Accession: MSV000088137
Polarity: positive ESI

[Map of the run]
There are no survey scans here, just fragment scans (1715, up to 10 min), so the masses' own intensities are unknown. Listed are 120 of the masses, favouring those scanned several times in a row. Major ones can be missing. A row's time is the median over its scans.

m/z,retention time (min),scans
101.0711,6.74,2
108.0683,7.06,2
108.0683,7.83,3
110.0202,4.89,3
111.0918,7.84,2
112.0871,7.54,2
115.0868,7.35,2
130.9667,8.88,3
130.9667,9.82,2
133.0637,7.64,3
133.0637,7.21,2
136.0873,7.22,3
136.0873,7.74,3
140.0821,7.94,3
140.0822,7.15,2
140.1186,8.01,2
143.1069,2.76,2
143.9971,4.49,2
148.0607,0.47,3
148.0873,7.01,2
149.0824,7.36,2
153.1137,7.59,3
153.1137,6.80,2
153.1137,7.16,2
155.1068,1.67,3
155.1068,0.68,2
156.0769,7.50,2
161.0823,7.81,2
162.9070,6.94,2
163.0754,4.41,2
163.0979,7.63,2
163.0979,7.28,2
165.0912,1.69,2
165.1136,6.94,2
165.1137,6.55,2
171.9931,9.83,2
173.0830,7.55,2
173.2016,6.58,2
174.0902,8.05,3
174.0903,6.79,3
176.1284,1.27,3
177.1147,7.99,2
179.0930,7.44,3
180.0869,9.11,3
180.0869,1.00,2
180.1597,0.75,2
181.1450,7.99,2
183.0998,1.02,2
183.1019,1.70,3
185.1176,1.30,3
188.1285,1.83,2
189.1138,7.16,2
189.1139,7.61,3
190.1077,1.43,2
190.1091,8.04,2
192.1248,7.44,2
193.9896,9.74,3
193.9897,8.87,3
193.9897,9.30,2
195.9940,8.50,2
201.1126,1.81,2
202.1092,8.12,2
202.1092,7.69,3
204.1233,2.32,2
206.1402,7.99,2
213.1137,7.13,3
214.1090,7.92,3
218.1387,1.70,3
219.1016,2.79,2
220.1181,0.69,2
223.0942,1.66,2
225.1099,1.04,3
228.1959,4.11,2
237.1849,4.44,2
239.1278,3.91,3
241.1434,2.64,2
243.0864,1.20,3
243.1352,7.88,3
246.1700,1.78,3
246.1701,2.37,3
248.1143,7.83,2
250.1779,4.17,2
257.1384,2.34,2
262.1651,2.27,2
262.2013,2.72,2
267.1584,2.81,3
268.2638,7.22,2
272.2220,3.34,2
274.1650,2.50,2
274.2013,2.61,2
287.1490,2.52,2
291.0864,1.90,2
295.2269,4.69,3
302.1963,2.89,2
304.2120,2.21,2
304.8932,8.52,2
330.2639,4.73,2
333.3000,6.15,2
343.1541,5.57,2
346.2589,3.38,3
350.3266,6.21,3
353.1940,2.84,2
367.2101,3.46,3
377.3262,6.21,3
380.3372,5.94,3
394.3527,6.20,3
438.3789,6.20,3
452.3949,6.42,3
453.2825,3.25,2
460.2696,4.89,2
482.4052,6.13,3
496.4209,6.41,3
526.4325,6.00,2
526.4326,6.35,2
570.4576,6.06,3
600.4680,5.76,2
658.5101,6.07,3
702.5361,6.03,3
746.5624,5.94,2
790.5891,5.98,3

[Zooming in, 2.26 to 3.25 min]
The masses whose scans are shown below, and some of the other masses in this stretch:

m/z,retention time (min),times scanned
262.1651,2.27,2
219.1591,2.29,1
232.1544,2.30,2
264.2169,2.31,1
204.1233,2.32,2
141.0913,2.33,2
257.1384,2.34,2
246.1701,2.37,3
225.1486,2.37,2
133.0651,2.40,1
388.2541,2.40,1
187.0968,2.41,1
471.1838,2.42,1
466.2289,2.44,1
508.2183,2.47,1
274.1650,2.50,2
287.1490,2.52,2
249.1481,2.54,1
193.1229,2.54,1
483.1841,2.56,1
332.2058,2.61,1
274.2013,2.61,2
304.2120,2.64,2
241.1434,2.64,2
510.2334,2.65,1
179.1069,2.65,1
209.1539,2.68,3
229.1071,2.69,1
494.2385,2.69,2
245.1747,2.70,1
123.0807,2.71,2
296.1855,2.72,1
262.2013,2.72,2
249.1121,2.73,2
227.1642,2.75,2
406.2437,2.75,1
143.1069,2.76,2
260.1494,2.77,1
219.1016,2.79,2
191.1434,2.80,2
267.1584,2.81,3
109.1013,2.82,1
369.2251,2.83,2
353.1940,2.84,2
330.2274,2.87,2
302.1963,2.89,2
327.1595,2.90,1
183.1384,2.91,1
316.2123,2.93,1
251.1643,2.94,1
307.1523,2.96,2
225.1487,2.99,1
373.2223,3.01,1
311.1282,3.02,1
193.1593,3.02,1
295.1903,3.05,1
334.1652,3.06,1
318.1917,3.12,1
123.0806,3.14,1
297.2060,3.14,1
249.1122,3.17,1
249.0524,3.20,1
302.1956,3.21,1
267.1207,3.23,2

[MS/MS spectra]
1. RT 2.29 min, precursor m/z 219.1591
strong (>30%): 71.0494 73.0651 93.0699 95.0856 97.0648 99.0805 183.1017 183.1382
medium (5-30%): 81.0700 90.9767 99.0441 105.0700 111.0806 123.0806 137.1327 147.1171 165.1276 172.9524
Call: Ion C11H23O4+, likely [M+H]+ of C11H22O4; structure open.
Peak assignments: 71.0494 C4H7O+ | 73.0651 C4H9O+ | 81.0700 C6H9+ | 93.0699 C7H9+ | 95.0856 C7H11+ | 97.0648 C6H9O+ | 99.0441 C5H7O2+ | 99.0805 C6H11O+ | 105.0700 C8H9+ | 111.0806 C7H11O+ | 123.0806 C8H11O+ | 137.1327 C10H17+ | 147.1171 C11H15+ | 165.1276 C11H17O+ loss of 3 H2O | 183.1382 C11H19O2+ loss of 2 H2O

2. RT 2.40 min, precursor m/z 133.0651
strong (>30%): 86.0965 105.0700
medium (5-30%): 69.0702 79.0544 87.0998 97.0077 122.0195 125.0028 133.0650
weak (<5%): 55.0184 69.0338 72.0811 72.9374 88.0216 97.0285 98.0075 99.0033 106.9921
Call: Mass differences fit CO to 105.0700. Fragments with one fitting formula: 105.0700 C8H9+, 86.0965 C5H12N+, 79.0544 C6H7+, 69.0702 C5H9+. Often a marker: 86.0965 (leucine or isoleucine immonium); isomers are possible.

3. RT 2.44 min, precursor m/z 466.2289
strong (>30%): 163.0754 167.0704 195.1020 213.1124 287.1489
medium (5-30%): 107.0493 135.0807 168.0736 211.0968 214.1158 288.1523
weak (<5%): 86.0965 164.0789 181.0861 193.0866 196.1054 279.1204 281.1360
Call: Ion C20H36NO11+, likely [M+NH4]+ of C20H32O11; structure open.
Peak assignments: 107.0493 C7H7O+ | 135.0807 C9H11O+ | 163.0754 C10H11O2+ | 167.0704 C9H11O3+ | 195.1020 C11H15O3+ | 211.0968 C11H15O4+ | 213.1124 C11H17O4+ | 287.1489 C14H23O6+
Possible structures for C20H32O11 [M+NH4]+ (probability): COc1cc(CCCO)cc(OC)c1OC(CO)COC1OC(CO)C(O)C(O)C1O (in silico): 0.14 | COc1cc(OC(CO)COC2OC(CO)C(O)C(O)C2O)c(OC)cc1CCCO: 0.06 | not listed: 0.80

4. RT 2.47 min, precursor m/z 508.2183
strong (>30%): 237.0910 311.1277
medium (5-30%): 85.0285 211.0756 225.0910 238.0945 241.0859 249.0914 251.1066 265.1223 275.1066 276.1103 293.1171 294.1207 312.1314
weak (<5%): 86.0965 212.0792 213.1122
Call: Ion C25H34NO10+, likely [M+NH4]+ of C25H30O10; structure open. Likely class: Diarylheptanoids.
Peak assignments: 85.0285 C4H5O2+ | 211.0756 C14H11O2+ | 213.1122 C11H17O4+ | 225.0910 C15H13O2+ | 237.0910 C16H13O2+ | 241.0859 C15H13O3+ | 249.0914 C17H13O2+ | 251.1066 C17H15O2+ | 265.1223 C18H17O2+ | 275.1066 C19H15O2+ | 311.1277 C19H19O4+

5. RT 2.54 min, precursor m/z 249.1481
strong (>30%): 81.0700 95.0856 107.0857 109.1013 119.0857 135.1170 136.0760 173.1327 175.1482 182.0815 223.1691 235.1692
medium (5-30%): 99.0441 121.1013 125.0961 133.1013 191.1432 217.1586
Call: Best ion formula, uncertain: C15H21O3+.
Peak assignments: 81.0700 C6H9+ | 95.0856 C7H11+ | 99.0441 C5H7O2+ | 107.0857 C8H11+ | 109.1013 C8H13+ | 119.0857 C9H11+ | 121.1013 C9H13+ | 125.0961 C8H13O+ | 133.1013 C10H13+ | 135.1170 C10H15+ | 173.1327 C13H17+ loss of C2H4O3 | 175.1482 C13H19+ loss of C2H2O3 | 191.1432 C13H19O+ loss of C2H2O2

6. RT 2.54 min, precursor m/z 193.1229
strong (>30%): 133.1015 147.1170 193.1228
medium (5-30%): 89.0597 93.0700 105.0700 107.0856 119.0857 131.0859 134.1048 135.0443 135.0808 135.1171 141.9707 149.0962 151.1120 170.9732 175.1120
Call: Composition C12H17O2+; not identified further.
Peak assignments: 93.0700 C7H9+ | 105.0700 C8H9+ loss of C4H8O2 | 107.0856 C8H11+ loss of C4H6O2 | 119.0857 C9H11+ loss of C3H6O2 | 131.0859 C10H11+ loss of C2H6O2 | 133.1015 C10H13+ loss of C2H4O2 | 135.0443 C8H7O2+ loss of C4H10 | 135.0808 C9H11O+ loss of C3H6O | 135.1171 C10H15+ loss of C2H2O2 | 147.1170 C11H15+ loss of CH2O2 | 149.0962 C10H13O+ loss of C2H4O | 151.1120 C10H15O+ loss of C2H2O | 175.1120 C12H15O+ loss of H2O | 193.1228 C12H17O2+ (precursor)

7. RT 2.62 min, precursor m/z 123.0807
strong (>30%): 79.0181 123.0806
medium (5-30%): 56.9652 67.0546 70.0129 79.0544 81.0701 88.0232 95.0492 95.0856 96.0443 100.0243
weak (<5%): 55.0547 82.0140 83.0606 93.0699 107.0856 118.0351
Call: Ion C8H11O+, likely [M+H]+ of C8H10O; structure open.
Peak assignments: 55.0547 C4H7+ loss of C4H4O | 67.0546 C5H7+ loss of C3H4O | 79.0181 C5H3O+ loss of C3H8 | 79.0544 C6H7+ loss of C2H4O | 81.0701 C6H9+ loss of C2H2O | 93.0699 C7H9+ loss of CH2O | 95.0492 C6H7O+ loss of C2H4 | 95.0856 C7H11+ loss of CO | 123.0806 C8H11O+ (precursor)

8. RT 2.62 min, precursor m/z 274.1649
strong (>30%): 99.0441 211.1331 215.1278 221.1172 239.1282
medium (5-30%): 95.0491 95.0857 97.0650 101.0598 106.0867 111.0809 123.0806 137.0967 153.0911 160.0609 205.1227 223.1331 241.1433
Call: Composition C13H24NO5+; not identified further.
Peak assignments: 95.0491 C6H7O+ | 95.0857 C7H11+ | 97.0650 C6H9O+ | 99.0441 C5H7O2+ | 101.0598 C5H9O2+ | 111.0809 C7H11O+ | 123.0806 C8H11O+ | 137.0967 C9H13O+ | 153.0911 C9H13O2+ | 160.0609 C6H10NO4+ | 211.1331 C12H19O3+ loss of CH5NO2 | 215.1278 C11H19O4+ loss of C2H5NO | 221.1172 C13H17O3+ loss of 2 H2O + NH3 | 239.1282 C13H19O4+ loss of H2O + NH3

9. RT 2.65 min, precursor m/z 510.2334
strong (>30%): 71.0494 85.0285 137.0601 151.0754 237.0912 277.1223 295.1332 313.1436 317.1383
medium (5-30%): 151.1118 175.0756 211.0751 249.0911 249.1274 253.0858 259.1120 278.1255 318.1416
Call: Ion C25H36NO10+, likely [M+NH4]+ of C25H32O10; structure open.
Peak assignments: 71.0494 C4H7O+ | 85.0285 C4H5O2+ | 137.0601 C8H9O2+ | 151.0754 C9H11O2+ | 151.1118 C10H15O+ | 175.0756 C11H11O2+ | 211.0751 C14H11O2+ | 237.0912 C16H13O2+ | 249.0911 C17H13O2+ | 249.1274 C18H17O+ | 253.0858 C16H13O3+ | 259.1120 C19H15O+ | 277.1223 C19H17O2+ | 313.1436 C19H21O4+ | 317.1383 C18H21O5+

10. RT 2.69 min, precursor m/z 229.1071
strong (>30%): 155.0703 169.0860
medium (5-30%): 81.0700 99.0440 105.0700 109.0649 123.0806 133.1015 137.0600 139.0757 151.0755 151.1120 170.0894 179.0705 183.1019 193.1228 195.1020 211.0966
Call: Ion C11H17O5+, likely [M+H]+ of C11H16O5; structure open.
Peak assignments: 81.0700 C6H9+ | 99.0440 C5H7O2+ | 105.0700 C8H9+ | 109.0649 C7H9O+ | 123.0806 C8H11O+ | 133.1015 C10H13+ loss of CH4O5 | 137.0600 C8H9O2+ loss of C3H8O3 | 139.0757 C8H11O2+ loss of C3H6O3 | 151.0755 C9H11O2+ loss of C2H6O3 | 151.1120 C10H15O+ loss of CH2O4 | 155.0703 C8H11O3+ loss of C3H6O2 | 169.0860 C9H13O3+ loss of C2H4O2 | 179.0705 C10H11O3+ | 183.1019 C10H15O3+ loss of CH2O2 | 211.0966 C11H15O4+ loss of H2O

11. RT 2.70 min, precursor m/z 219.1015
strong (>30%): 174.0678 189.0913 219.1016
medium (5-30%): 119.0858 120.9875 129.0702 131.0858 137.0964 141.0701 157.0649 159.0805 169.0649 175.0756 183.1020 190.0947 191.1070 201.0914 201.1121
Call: Composition C13H15O3+; not identified further. Possibly formed in the source.
Peak assignments: 119.0858 C9H11+ | 129.0702 C10H9+ loss of C3H6O3 | 131.0858 C10H11+ loss of C3H4O3 | 137.0964 C9H13O+ loss of C4H2O2 | 141.0701 C11H9+ loss of C2H6O3 | 157.0649 C11H9O+ loss of C2H6O2 | 159.0805 C11H11O+ loss of C2H4O2 | 169.0649 C12H9O+ | 174.0678 C11H10O2+• | 175.0756 C11H11O2+ loss of C2H4O | 189.0913 C12H13O2+ loss of CH2O | 191.1070 C12H15O2+ loss of CO | 201.0914 C13H13O2+ loss of H2O | 219.1016 C13H15O3+ (precursor)

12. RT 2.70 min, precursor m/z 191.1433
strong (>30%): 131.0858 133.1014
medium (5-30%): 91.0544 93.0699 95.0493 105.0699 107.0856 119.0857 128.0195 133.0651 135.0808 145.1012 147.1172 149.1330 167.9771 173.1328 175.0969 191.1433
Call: Composition C13H19O+; not identified further.
Peak assignments: 91.0544 C7H7+ | 93.0699 C7H9+ loss of C6H10O | 95.0493 C6H7O+ loss of C7H12 | 105.0699 C8H9+ loss of C5H10O | 107.0856 C8H11+ loss of C5H8O | 119.0857 C9H11+ loss of C4H8O | 131.0858 C10H11+ loss of C3H8O | 133.0651 C9H9O+ loss of C4H10 | 133.1014 C10H13+ loss of C3H6O | 135.0808 C9H11O+ loss of C4H8 | 145.1012 C11H13+ loss of C2H6O | 147.1172 C11H15+ loss of C2H4O | 149.1330 C11H17+ loss of C2H2O | 173.1328 C13H17+ loss of H2O | 191.1433 C13H19O+ (precursor)

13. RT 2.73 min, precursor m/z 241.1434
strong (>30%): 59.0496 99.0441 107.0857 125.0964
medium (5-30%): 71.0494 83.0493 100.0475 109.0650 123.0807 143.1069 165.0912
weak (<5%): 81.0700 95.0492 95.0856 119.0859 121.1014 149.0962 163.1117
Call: Composition C13H21O4+; not identified further.
Peak assignments: 59.0496 C3H7O+ | 71.0494 C4H7O+ | 81.0700 C6H9+ | 83.0493 C5H7O+ | 95.0856 C7H11+ | 99.0441 C5H7O2+ | 107.0857 C8H11+ | 109.0650 C7H9O+ | 121.1014 C9H13+ | 123.0807 C8H11O+ | 125.0964 C8H13O+ | 143.1069 C8H15O2+ loss of C5H6O2 | 149.0962 C10H13O+ loss of C3H8O3 | 165.0912 C10H13O2+ loss of C3H8O2

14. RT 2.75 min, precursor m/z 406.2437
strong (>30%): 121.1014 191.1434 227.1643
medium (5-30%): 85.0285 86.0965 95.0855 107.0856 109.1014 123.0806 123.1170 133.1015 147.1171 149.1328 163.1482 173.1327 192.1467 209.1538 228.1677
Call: Ion C19H36NO8+, likely [M+NH4]+ of C19H32O8; structure open.
Peak assignments: 85.0285 C4H5O2+ | 95.0855 C7H11+ | 107.0856 C8H11+ | 109.1014 C8H13+ | 121.1014 C9H13+ | 123.0806 C8H11O+ | 123.1170 C9H15+ | 133.1015 C10H13+ | 147.1171 C11H15+ | 149.1328 C11H17+ | 163.1482 C12H19+ | 173.1327 C13H17+ | 191.1434 C13H19O+ | 209.1538 C13H21O2+ | 227.1643 C13H23O3+

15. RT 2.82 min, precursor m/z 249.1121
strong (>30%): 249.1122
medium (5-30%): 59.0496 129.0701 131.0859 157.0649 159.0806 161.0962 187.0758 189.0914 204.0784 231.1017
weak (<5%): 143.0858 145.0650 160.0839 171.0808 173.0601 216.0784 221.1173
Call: Composition C14H17O4+; not identified further.
Peak assignments: 59.0496 C3H7O+ | 129.0701 C10H9+ | 131.0859 C10H11+ | 143.0858 C11H11+ | 145.0650 C10H9O+ | 157.0649 C11H9O+ loss of C3H8O3 | 159.0806 C11H11O+ loss of C3H6O3 | 161.0962 C11H13O+ loss of C3H4O3 | 171.0808 C12H11O+ loss of C2H6O3 | 173.0601 C11H9O2+ loss of C3H8O2 | 187.0758 C12H11O2+ loss of C2H6O2 | 189.0914 C12H13O2+ loss of C2H4O2 | 204.0784 C12H12O3+• | 216.0784 C13H12O3+• | 221.1173 C13H17O3+ loss of CO | 231.1017 C14H15O3+ loss of H2O | 249.1122 C14H17O4+ (precursor)

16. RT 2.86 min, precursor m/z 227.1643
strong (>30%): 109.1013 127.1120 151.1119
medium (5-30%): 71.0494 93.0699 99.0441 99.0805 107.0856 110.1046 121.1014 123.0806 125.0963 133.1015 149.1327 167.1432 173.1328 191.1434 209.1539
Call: Composition C13H23O3+; not identified further.
Peak assignments: 71.0494 C4H7O+ | 93.0699 C7H9+ | 99.0441 C5H7O2+ | 99.0805 C6H11O+ | 107.0856 C8H11+ | 109.1013 C8H13+ | 121.1014 C9H13+ | 123.0806 C8H11O+ | 125.0963 C8H13O+ | 127.1120 C8H15O+ | 133.1015 C10H13+ | 149.1327 C11H17+ loss of C2H6O3 | 151.1119 C10H15O+ loss of C3H8O2 | 167.1432 C11H19O+ loss of C2H4O2 | 173.1328 C13H17+ loss of 3 H2O | 191.1434 C13H19O+ loss of 2 H2O | 209.1539 C13H21O2+ loss of H2O

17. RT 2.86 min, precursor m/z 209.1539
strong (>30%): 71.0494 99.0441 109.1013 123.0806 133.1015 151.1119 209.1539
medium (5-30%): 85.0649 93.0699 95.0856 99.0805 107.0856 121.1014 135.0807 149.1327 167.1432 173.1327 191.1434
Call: Composition C13H21O2+; not identified further.
Peak assignments: 71.0494 C4H7O+ | 85.0649 C5H9O+ | 93.0699 C7H9+ | 95.0856 C7H11+ | 99.0441 C5H7O2+ | 99.0805 C6H11O+ | 107.0856 C8H11+ | 109.1013 C8H13+ | 121.1014 C9H13+ loss of C4H8O2 | 123.0806 C8H11O+ loss of C5H10O | 133.1015 C10H13+ loss of C3H8O2 | 135.0807 C9H11O+ loss of C4H10O | 149.1327 C11H17+ loss of C2H4O2 | 151.1119 C10H15O+ loss of C3H6O | 167.1432 C11H19O+ loss of C2H2O | 173.1327 C13H17+ loss of 2 H2O | 191.1434 C13H19O+ loss of H2O | 209.1539 C13H21O2+ (precursor)

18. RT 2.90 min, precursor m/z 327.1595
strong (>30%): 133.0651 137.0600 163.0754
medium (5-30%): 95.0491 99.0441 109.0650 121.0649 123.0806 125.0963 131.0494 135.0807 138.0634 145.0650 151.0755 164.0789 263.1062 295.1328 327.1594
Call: Composition C20H23O4+; not identified further.
Peak assignments: 95.0491 C6H7O+ | 99.0441 C5H7O2+ | 109.0650 C7H9O+ | 121.0649 C8H9O+ | 123.0806 C8H11O+ | 125.0963 C8H13O+ | 131.0494 C9H7O+ | 133.0651 C9H9O+ | 135.0807 C9H11O+ | 137.0600 C8H9O2+ | 145.0650 C10H9O+ | 151.0755 C9H11O2+ | 163.0754 C10H11O2+ | 263.1062 C18H15O2+ | 295.1328 C19H19O3+ loss of CH4O | 327.1594 C20H23O4+ (precursor)

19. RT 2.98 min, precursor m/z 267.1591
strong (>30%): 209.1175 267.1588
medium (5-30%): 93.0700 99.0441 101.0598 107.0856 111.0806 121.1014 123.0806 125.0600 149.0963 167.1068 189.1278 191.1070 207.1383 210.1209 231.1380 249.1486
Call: Composition C15H23O4+; not identified further.
Peak assignments: 93.0700 C7H9+ | 99.0441 C5H7O2+ | 101.0598 C5H9O2+ | 107.0856 C8H11+ | 111.0806 C7H11O+ | 121.1014 C9H13+ | 123.0806 C8H11O+ | 125.0600 C7H9O2+ | 149.0963 C10H13O+ | 167.1068 C10H15O2+ | 189.1278 C13H17O+ loss of C2H6O3 | 191.1070 C12H15O2+ loss of C3H8O2 | 207.1383 C13H19O2+ loss of C2H4O2 | 209.1175 C12H17O3+ loss of C3H6O | 231.1380 C15H19O2+ loss of 2 H2O | 249.1486 C15H21O3+ loss of H2O | 267.1588 C15H23O4+ (precursor)

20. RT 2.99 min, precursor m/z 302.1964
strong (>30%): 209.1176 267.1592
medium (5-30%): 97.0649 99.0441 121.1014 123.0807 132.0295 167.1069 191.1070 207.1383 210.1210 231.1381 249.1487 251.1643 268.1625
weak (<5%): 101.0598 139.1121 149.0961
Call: Ion C15H28NO5+, likely [M+NH4]+ of C15H24O5; structure open.
Peak assignments: 97.0649 C6H9O+ | 99.0441 C5H7O2+ | 101.0598 C5H9O2+ | 121.1014 C9H13+ | 123.0807 C8H11O+ | 139.1121 C9H15O+ | 149.0961 C10H13O+ | 167.1069 C10H15O2+ | 191.1070 C12H15O2+ | 207.1383 C13H19O2+ | 209.1176 C12H17O3+ | 231.1381 C15H19O2+ | 249.1487 C15H21O3+ loss of 2 H2O + NH3 | 267.1592 C15H23O4+ loss of H2O + NH3

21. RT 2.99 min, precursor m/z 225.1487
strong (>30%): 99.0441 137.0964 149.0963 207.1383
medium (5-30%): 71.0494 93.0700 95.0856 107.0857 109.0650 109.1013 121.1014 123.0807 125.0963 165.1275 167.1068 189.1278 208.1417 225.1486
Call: Composition C13H21O3+; not identified further.
Peak assignments: 71.0494 C4H7O+ | 93.0700 C7H9+ | 95.0856 C7H11+ | 99.0441 C5H7O2+ | 107.0857 C8H11+ | 109.0650 C7H9O+ | 109.1013 C8H13+ | 121.1014 C9H13+ | 123.0807 C8H11O+ | 125.0963 C8H13O+ | 137.0964 C9H13O+ loss of C4H8O2 | 149.0963 C10H13O+ loss of C3H8O2 | 165.1275 C11H17O+ loss of C2H4O2 | 167.1068 C10H15O2+ loss of C3H6O | 189.1278 C13H17O+ loss of 2 H2O | 207.1383 C13H19O2+ loss of H2O | 225.1486 C13H21O3+ (precursor)

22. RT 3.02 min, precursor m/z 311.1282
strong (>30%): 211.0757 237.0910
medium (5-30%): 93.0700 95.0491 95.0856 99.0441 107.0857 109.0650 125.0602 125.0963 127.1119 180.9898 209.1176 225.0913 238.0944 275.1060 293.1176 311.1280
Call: Composition C19H19O4+; not identified further. This scan alone may not settle the call.
Peak assignments: 93.0700 C7H9+ | 95.0491 C6H7O+ | 95.0856 C7H11+ | 99.0441 C5H7O2+ | 107.0857 C8H11+ | 109.0650 C7H9O+ | 125.0602 C7H9O2+ | 125.0963 C8H13O+ | 211.0757 C14H11O2+ | 225.0913 C15H13O2+ loss of C4H6O2 | 237.0910 C16H13O2+ loss of C3H6O2 | 293.1176 C19H17O3+ loss of H2O | 311.1280 C19H19O4+ (precursor)

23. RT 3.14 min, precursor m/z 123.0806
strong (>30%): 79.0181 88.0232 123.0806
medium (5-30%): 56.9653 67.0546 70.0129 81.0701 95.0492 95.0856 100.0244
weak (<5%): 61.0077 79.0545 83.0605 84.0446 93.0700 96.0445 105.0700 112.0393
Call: Ion C8H11O+, likely [M+H]+ of C8H10O; structure open.
Peak assignments: 67.0546 C5H7+ loss of C3H4O | 79.0181 C5H3O+ loss of C3H8 | 79.0545 C6H7+ loss of C2H4O | 81.0701 C6H9+ loss of C2H2O | 95.0492 C6H7O+ loss of C2H4 | 95.0856 C7H11+ loss of CO | 123.0806 C8H11O+ (precursor)

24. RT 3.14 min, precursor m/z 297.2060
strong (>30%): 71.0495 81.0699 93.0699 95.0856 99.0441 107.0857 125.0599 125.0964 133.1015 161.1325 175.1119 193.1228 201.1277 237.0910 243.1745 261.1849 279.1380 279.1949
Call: Composition C17H29O4+; not identified further.
Peak assignments: 71.0495 C4H7O+ | 81.0699 C6H9+ | 93.0699 C7H9+ | 95.0856 C7H11+ | 99.0441 C5H7O2+ | 107.0857 C8H11+ | 125.0599 C7H9O2+ | 125.0964 C8H13O+ | 133.1015 C10H13+ | 161.1325 C12H17+ | 193.1228 C12H17O2+ | 201.1277 C14H17O+ | 243.1745 C17H23O+ loss of 3 H2O | 261.1849 C17H25O2+ loss of 2 H2O | 279.1949 C17H27O3+ loss of H2O

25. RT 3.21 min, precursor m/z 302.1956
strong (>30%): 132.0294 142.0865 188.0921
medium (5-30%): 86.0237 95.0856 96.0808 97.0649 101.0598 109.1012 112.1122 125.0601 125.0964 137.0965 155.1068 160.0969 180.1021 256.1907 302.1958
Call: Ion C15H28NO5+, likely [M+H]+ of C15H27NO5; structure open. Likely class: Carboxylic acids and derivatives.
Peak assignments: 86.0237 C3H4NO2+ | 95.0856 C7H11+ | 96.0808 C6H10N+ | 97.0649 C6H9O+ | 101.0598 C5H9O2+ | 109.1012 C8H13+ | 112.1122 C7H14N+ | 125.0601 C7H9O2+ | 125.0964 C8H13O+ | 132.0294 C4H6NO4+ | 137.0965 C9H13O+ | 142.0865 C7H12NO2+ | 155.1068 C9H15O2+ | 160.0969 C7H14NO3+ | 188.0921 C8H14NO4+ | 256.1907 C14H26NO3+ loss of CH2O2 | 302.1958 C15H28NO5+ (precursor)

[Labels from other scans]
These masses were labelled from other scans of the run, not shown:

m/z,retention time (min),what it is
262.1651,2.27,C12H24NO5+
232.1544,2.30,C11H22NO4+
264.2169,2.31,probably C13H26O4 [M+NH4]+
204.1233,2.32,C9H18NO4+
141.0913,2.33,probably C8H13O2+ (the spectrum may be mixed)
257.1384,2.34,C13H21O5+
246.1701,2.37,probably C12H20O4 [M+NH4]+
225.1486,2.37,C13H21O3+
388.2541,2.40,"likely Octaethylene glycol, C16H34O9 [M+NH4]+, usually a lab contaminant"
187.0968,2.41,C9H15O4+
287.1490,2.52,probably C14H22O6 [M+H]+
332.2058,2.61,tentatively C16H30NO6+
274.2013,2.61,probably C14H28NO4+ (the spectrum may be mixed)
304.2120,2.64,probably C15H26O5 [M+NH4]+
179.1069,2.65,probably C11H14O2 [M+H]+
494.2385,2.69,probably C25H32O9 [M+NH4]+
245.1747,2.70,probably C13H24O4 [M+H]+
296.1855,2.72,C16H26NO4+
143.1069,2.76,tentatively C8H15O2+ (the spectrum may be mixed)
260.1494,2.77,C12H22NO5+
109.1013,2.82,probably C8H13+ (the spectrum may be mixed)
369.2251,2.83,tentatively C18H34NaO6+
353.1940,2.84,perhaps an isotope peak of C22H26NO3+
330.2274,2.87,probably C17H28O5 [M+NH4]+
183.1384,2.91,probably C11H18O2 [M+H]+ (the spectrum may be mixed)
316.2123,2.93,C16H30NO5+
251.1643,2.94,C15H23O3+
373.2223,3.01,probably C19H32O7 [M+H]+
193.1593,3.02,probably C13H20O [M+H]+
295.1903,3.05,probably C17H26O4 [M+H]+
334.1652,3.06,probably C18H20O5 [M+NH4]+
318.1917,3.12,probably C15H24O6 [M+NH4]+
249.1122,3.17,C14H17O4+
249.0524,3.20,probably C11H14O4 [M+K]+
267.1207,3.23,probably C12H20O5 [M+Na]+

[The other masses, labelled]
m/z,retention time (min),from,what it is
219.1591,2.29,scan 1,probably C11H22O4 [M+H]+
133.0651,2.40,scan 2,unknown
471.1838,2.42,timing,probably [M+Na]+ of the molecule that gives 466.2289 (C20H32O11)
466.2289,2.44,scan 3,probably C20H32O11 [M+NH4]+
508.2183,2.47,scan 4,probably C25H30O10 [M+NH4]+
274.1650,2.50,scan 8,C13H24NO5+
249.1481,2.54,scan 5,tentatively C15H21O3+
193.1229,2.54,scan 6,C12H17O2+
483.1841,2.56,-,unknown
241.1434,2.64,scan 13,C13H21O4+
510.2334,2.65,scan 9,probably C25H32O10 [M+NH4]+
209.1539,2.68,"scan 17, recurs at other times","C13H21O2+ (perhaps background, or a peak's tail)"
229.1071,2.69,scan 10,probably C11H16O5 [M+H]+
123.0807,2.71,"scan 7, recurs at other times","probably C8H10O [M+H]+ (perhaps background, or a peak's tail)"
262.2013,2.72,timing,probably [M+NH4]+ of the molecule that gives 245.1747 (C13H24O4)
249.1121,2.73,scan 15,C14H17O4+
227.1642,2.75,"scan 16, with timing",probably [M+H-H2O]+ of the molecule that gives 245.1747 (C13H24O4)
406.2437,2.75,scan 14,probably C19H32O8 [M+NH4]+
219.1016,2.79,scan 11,C13H15O3+
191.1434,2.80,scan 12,C13H19O+
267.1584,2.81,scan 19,C15H23O4+
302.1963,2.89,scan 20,probably C15H24O5 [M+NH4]+
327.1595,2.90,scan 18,C20H23O4+
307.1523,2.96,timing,probably [M+Na]+ of the molecule that gives 302.1963 (C15H24O5)
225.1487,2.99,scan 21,C13H21O3+
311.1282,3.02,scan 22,probably C19H19O4+
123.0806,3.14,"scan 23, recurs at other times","probably C8H10O [M+H]+ (perhaps background, or a peak's tail)"
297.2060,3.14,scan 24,C17H29O4+
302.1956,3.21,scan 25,probably C15H27NO5 [M+H]+

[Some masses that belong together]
- At 2.44 min, 2 masses probably come from one molecule, C20H32O11: 466.2289 [M+NH4]+ and 471.1838 [M+Na]+.
- At 2.70 min, 3 masses probably come from one molecule, C13H24O4: 245.1747 [M+H]+, 262.2013 [M+NH4]+ and 227.1642 [M+H-H2O]+.
- At 2.89 min, 2 masses probably come from one molecule, C15H24O5: 302.1963 [M+NH4]+ and 307.1523 [M+Na]+.